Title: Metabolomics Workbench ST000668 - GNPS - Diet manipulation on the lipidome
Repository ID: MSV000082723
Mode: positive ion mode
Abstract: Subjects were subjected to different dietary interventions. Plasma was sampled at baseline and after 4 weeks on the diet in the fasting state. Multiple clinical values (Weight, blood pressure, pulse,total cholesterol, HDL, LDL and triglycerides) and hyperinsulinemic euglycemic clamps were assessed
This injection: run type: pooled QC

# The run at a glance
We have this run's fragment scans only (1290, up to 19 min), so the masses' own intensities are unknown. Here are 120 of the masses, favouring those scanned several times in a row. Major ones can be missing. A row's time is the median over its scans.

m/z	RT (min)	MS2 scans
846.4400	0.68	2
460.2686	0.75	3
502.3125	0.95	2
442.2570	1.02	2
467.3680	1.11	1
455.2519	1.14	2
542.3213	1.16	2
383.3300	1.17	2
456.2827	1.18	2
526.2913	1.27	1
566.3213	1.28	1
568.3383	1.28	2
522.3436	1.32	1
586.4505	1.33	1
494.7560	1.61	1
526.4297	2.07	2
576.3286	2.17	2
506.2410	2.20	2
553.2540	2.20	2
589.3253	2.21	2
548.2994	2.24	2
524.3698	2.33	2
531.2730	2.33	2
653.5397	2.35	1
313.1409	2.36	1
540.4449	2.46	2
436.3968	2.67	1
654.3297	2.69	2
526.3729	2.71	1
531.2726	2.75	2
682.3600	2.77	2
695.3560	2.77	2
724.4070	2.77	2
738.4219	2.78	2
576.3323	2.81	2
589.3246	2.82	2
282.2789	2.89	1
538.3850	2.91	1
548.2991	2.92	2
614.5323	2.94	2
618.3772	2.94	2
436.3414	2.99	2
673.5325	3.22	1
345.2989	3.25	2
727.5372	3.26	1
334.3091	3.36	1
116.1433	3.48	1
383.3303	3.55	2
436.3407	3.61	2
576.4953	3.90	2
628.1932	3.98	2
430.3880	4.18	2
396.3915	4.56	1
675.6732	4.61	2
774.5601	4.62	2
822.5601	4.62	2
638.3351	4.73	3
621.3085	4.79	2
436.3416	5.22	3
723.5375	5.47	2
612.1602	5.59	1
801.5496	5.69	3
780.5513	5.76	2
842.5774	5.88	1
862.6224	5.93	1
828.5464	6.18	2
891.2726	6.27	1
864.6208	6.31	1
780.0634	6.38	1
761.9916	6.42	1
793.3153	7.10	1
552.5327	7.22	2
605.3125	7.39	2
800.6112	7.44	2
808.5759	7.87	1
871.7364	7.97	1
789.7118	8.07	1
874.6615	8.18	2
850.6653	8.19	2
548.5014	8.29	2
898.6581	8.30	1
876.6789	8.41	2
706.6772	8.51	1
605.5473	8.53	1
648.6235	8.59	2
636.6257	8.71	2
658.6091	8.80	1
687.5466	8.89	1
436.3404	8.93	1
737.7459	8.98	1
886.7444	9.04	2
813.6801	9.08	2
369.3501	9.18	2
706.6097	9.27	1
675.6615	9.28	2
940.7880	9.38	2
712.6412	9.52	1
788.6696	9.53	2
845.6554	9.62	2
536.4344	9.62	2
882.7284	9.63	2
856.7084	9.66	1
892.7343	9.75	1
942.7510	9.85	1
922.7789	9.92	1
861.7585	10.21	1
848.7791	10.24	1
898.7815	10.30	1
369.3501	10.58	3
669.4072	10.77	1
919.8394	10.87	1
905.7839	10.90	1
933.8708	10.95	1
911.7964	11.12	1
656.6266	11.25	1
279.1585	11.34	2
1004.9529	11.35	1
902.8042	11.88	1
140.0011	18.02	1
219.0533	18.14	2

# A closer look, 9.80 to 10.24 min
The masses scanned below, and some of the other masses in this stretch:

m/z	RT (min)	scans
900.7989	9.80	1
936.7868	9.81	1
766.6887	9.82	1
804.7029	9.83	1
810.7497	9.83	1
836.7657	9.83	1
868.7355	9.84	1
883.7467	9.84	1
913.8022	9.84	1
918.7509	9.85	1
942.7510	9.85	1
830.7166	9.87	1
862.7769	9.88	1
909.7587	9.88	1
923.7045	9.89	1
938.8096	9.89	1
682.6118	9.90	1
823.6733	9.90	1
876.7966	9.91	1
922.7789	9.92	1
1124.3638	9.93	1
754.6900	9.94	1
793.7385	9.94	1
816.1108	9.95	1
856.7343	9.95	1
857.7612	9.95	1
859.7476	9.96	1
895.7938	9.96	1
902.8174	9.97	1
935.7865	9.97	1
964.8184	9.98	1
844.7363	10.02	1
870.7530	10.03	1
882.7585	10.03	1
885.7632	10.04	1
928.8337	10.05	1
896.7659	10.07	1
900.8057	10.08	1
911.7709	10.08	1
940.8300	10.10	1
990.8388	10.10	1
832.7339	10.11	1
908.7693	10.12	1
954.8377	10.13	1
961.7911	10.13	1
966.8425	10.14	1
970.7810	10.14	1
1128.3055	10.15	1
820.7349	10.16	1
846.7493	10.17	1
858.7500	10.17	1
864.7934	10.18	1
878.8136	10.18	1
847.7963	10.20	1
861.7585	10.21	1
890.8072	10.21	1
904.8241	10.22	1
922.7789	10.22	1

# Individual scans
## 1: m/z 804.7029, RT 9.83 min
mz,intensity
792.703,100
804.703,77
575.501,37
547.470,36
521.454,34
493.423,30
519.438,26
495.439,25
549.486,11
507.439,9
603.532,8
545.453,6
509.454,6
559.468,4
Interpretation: Composition C50H94NO6+; not identified further. Likely class: Glycerolipids.
Peaks: 804.703: C50H94NO6+ (precursor) | 603.532: C39H71O4+ | 575.501: C37H67O4+ | 559.468: C36H63O4+ | 549.486: C35H65O4+ | 547.470: C35H63O4+ | 545.453: C35H61O4+ | 521.454: C33H61O4+ | 519.438: C33H59O4+ | 509.454: C32H61O4+ | 507.439: C32H59O4+ | 495.439: C31H59O4+ | 493.423: C31H57O4+

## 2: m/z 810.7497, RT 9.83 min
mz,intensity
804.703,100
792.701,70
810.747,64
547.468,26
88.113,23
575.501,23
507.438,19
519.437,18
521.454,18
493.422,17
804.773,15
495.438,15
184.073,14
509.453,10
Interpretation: Best ion formula, uncertain: C50H100NO6+. A better scan would help confirm this. Some main peaks are unassigned, so the spectrum may be mixed.

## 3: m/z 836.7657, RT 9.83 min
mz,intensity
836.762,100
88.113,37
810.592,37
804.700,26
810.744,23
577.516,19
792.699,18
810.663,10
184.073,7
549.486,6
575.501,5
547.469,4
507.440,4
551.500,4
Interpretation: Best ion formula, uncertain: C52H102NO6+.

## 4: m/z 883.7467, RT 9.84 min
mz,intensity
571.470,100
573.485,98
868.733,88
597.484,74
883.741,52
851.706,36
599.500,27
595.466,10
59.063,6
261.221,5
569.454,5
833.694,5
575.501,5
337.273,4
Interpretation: Composition C55H99N2O6+; not identified further. Another ion of the same compound would help confirm this.
Peaks: 883.741: C55H99N2O6+ (precursor) | 337.273: C21H37O3+ | 261.221: C18H29O+

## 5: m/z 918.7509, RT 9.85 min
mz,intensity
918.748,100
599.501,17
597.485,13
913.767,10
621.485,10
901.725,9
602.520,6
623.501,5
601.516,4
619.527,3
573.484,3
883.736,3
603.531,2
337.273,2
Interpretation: Level 3: TG 56:9 | C59H96O6 | [M+NH4]+.
Peaks: 918.748: C59H100NO6+ (precursor) | 901.725: C59H97O6+ loss of NH3 | 623.501: C41H67O4+ | 621.485: C41H65O4+ | 619.527: C39H71O5+ | 603.531: C39H71O4+ | 601.516: C39H69O4+ | 599.501: C39H67O4+ | 597.485: C39H65O4+ | 573.484: C37H65O4+ | 337.273: C21H37O3+

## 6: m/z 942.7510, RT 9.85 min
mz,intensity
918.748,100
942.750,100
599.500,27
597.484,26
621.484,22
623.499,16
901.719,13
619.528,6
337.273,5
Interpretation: Composition C61H100NO6+; not identified further. Likely class: Glycerolipids.
Peaks: 942.750: C61H100NO6+ (precursor) | 623.499: C41H67O4+ | 621.484: C41H65O4+ | 599.500: C39H67O4+ | 597.484: C39H65O4+ | 337.273: C21H37O3+

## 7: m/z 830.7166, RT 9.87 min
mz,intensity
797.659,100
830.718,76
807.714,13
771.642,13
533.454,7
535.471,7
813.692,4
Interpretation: Composition C52H96NO6+; not identified further. Some main peaks are unassigned, so the spectrum may be mixed.

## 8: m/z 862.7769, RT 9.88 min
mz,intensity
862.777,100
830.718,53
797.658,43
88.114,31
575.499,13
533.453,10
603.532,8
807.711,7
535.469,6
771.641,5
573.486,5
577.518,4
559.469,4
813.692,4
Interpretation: Best ion formula, uncertain: C54H104NO6+. A better scan would help confirm this. Some main peaks are unassigned, so the spectrum may be mixed.

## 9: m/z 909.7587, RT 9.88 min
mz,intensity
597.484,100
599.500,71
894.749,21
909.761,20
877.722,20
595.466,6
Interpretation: Best ion formula, uncertain: C57H101N2O6+. Another ion of the same compound would help confirm this.
Peaks: 909.761: C57H101N2O6+ (precursor) | 595.466: C34H63N2O6+

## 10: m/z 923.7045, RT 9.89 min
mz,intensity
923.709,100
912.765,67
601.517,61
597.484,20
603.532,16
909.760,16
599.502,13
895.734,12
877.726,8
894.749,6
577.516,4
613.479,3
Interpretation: Appears at about the same time as scan 5, and the two masses fit one molecule, C59H96O6, as [M+NH4]+ there and [M+Na]+ here. So this ion is probably C59H96NaO6+.

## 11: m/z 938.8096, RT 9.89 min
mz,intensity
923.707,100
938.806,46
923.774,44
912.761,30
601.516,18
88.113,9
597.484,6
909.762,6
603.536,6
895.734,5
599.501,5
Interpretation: Best ion formula, uncertain: C60H108NO6+. Some main peaks are unassigned, so the spectrum may be mixed.

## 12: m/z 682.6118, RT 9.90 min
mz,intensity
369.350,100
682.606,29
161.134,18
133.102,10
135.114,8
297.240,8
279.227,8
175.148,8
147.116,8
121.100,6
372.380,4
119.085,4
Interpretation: Probably CE 18:2;O, C45H76O3, as [M+NH4]+.
Peaks: 682.606: C45H80NO3+ (precursor) | 372.380: C23H50NO2+ | 369.350: C27H45+ | 297.240: C18H33O3+ | 175.148: C13H19+ | 147.116: C11H15+ | 133.102: C10H13+ | 121.100: C9H13+ | 119.085: C9H11+

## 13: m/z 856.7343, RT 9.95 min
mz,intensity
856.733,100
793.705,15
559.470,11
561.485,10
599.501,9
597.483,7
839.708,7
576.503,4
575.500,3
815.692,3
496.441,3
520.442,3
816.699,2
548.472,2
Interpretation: triacylglycerol; TG 51:5; C54H94O6; [M+NH4]+.
Peaks: 856.733: C54H98NO6+ (precursor) | 839.708: C54H95O6+ loss of NH3 | 793.705: C53H93O4+ loss of CH5NO2 | 599.501: C39H67O4+ | 597.483: C39H65O4+ | 575.500: C37H67O4+ | 561.485: C36H65O4+ | 559.470: C36H63O4+

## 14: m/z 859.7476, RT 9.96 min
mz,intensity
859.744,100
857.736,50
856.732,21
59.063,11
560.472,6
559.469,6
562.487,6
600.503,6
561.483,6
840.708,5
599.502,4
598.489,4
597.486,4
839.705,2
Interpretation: Best ion formula, uncertain: C53H99N2O6+. Another ion of the same compound would help confirm this.

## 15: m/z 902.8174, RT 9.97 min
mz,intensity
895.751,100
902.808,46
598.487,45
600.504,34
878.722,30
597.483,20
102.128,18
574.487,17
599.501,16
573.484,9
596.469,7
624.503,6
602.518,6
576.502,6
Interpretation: Best ion formula, uncertain: C57H108NO6+. Some main peaks are unassigned, so the spectrum may be mixed.

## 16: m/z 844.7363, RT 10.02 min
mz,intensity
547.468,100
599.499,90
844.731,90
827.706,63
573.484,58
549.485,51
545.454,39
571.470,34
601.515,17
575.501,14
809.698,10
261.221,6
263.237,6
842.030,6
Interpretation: Lipid: TG 50:4 (C53H94O6, [M+NH4]+).
Peaks: 844.731: C53H98NO6+ (precursor) | 827.706: C53H95O6+ loss of NH3 | 809.698: C53H93O5+ loss of H2O + NH3 | 601.515: C39H69O4+ | 599.499: C39H67O4+ | 575.501: C37H67O4+ | 573.484: C37H65O4+ | 571.470: C37H63O4+ | 549.485: C35H65O4+ | 547.468: C35H63O4+ | 545.454: C35H61O4+ | 263.237: C18H31O+ | 261.221: C18H29O+

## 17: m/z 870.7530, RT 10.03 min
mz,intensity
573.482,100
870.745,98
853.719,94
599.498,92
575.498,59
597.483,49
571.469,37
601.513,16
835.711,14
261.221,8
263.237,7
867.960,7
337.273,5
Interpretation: Composition C55H100NO6+; not identified further. Likely class: Glycerolipids.
Peaks: 870.745: C55H100NO6+ (precursor) | 835.711: C55H95O5+ loss of H2O + NH3 | 599.498: C39H67O4+ | 597.483: C39H65O4+ | 575.498: C37H67O4+ | 573.482: C37H65O4+ | 571.469: C37H63O4+ | 337.273: C21H37O3+ | 263.237: C18H31O+ | 261.221: C18H29O+

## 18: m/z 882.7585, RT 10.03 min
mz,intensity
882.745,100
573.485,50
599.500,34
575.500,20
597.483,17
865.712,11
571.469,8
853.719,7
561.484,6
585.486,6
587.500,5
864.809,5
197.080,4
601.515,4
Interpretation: Best ion formula, uncertain: C56H100NO6+.
Peaks: 882.745: C56H100NO6+ (precursor) | 601.515: C39H69O4+ | 599.500: C39H67O4+ | 597.483: C39H65O4+ | 587.500: C38H67O4+ | 585.486: C38H65O4+ | 575.500: C37H67O4+ | 573.485: C37H65O4+ | 571.469: C37H63O4+ | 561.484: C36H65O4+ | 197.080: C10H13O4+

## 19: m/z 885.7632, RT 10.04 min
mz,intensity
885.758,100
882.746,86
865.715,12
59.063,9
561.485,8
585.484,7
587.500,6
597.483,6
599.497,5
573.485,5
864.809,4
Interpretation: Best ion formula, uncertain: C55H101N2O6+. Another ion of the same compound would help confirm this.

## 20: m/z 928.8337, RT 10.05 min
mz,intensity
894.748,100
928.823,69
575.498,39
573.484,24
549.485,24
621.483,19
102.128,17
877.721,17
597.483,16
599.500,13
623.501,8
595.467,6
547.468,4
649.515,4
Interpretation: Best ion formula, uncertain: C59H110NO6+. A better scan would help confirm this.

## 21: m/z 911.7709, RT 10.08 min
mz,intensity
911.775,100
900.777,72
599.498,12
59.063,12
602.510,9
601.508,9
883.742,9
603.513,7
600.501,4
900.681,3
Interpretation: Best ion formula, uncertain: C57H103N2O6+. Another ion of the same compound would help confirm this.

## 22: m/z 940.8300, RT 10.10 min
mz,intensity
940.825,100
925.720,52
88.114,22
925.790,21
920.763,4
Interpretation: Best ion formula, uncertain: C60H110NO6+. A better scan would help confirm this.

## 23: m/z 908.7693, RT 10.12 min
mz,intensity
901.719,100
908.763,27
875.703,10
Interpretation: Best ion formula, uncertain: C58H102NO6+. A better scan would help confirm this. Some main peaks are unassigned, so the spectrum may be mixed.

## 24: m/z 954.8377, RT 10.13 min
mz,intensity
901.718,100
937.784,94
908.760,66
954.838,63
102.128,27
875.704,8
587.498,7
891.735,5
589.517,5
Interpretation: Composition C61H112NO6+; not identified further. A better scan would help confirm this. Some main peaks are unassigned, so the spectrum may be mixed.

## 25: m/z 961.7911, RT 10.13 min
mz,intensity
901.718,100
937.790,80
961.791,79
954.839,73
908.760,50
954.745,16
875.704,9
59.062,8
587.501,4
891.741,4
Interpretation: Best ion formula, uncertain: C61H105N2O6+. Another ion of the same compound would help confirm this.

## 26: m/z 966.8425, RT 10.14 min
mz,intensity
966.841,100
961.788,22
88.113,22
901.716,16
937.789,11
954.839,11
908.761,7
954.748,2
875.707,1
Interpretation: Best ion formula, uncertain: C62H112NO6+. A better scan would help confirm this.

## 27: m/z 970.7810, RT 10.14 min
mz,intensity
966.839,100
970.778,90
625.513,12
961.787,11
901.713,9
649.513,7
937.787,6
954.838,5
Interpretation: Best ion formula, uncertain: C61H105NNaO6+. Another ion of the same compound would help confirm this. Some main peaks are unassigned, so the spectrum may be mixed.

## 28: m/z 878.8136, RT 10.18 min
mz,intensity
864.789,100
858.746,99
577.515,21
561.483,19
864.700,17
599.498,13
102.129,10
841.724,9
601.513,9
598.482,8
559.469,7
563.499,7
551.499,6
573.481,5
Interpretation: Best ion formula, uncertain: C55H108NO6+.

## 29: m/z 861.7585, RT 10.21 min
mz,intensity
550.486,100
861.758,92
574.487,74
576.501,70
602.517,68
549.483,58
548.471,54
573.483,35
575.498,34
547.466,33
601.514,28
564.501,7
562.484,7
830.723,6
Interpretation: Best ion formula, uncertain: C53H101N2O6+. Another ion of the same compound would help confirm this.
Peaks: 861.758: C53H101N2O6+ (precursor) | 830.723: C52H96NO6+ loss of CH5N | 602.517: C38H68NO4+ | 576.501: C36H66NO4+ | 575.498: C32H67N2O6+ | 574.487: C36H64NO4+ | 564.501: C35H66NO4+ | 562.484: C35H64NO4+ | 550.486: C34H64NO4+ | 547.466: C30H63N2O6+

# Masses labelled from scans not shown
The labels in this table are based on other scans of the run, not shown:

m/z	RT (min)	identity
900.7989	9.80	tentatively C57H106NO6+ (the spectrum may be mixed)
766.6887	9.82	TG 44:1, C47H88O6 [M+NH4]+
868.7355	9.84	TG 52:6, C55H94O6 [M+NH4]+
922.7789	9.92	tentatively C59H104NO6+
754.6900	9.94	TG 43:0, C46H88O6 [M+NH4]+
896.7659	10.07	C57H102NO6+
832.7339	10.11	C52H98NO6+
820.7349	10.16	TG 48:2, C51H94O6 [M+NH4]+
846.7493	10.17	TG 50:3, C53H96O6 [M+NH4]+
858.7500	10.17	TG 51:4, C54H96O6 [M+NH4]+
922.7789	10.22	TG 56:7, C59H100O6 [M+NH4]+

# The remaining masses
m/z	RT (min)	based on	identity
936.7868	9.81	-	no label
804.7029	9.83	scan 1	C50H94NO6+
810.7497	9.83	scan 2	tentatively C50H100NO6+ (the spectrum may be mixed)
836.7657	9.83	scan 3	tentatively C52H102NO6+
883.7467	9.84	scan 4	probably C55H99N2O6+
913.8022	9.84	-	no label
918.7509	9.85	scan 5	TG 56:9, C59H96O6 [M+NH4]+
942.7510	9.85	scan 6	C61H100NO6+
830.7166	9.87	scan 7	probably C52H96NO6+ (the spectrum may be mixed)
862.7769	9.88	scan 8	tentatively C54H104NO6+ (the spectrum may be mixed)
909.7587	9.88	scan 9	tentatively C57H101N2O6+
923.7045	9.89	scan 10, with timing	probably [M+Na]+ of the molecule that gives 918.7509 (TG 56:9)
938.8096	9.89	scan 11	tentatively C60H108NO6+ (the spectrum may be mixed)
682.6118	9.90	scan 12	likely CE 18:2;O, C45H76O3 [M+NH4]+
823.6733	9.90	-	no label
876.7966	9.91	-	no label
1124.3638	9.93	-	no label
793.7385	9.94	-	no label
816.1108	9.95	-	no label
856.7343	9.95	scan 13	TG 51:5, C54H94O6 [M+NH4]+
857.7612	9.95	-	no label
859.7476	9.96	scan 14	tentatively C53H99N2O6+
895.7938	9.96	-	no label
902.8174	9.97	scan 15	tentatively C57H108NO6+ (the spectrum may be mixed)
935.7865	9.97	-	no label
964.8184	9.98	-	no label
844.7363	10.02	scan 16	TG 50:4, C53H94O6 [M+NH4]+
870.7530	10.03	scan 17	C55H100NO6+
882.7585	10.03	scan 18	tentatively C56H100NO6+
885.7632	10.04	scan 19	tentatively C55H101N2O6+
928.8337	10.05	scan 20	tentatively C59H110NO6+
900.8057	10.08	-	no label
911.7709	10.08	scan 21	tentatively C57H103N2O6+
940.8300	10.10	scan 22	tentatively C60H110NO6+
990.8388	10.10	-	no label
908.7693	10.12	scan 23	tentatively C58H102NO6+ (the spectrum may be mixed)
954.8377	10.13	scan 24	probably C61H112NO6+ (the spectrum may be mixed)
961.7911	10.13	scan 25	tentatively C61H105N2O6+
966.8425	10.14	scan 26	tentatively C62H112NO6+
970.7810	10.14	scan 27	tentatively C61H105NNaO6+ (the spectrum may be mixed)
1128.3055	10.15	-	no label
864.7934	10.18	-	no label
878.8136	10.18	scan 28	tentatively C55H108NO6+
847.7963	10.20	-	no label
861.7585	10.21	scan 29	tentatively C53H101N2O6+
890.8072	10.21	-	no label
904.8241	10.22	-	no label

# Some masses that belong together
- At 9.85 min, 2 masses probably come from one molecule, TG 56:9 (C59H96O6): 918.7509 [M+NH4]+ and 923.7045 [M+Na]+.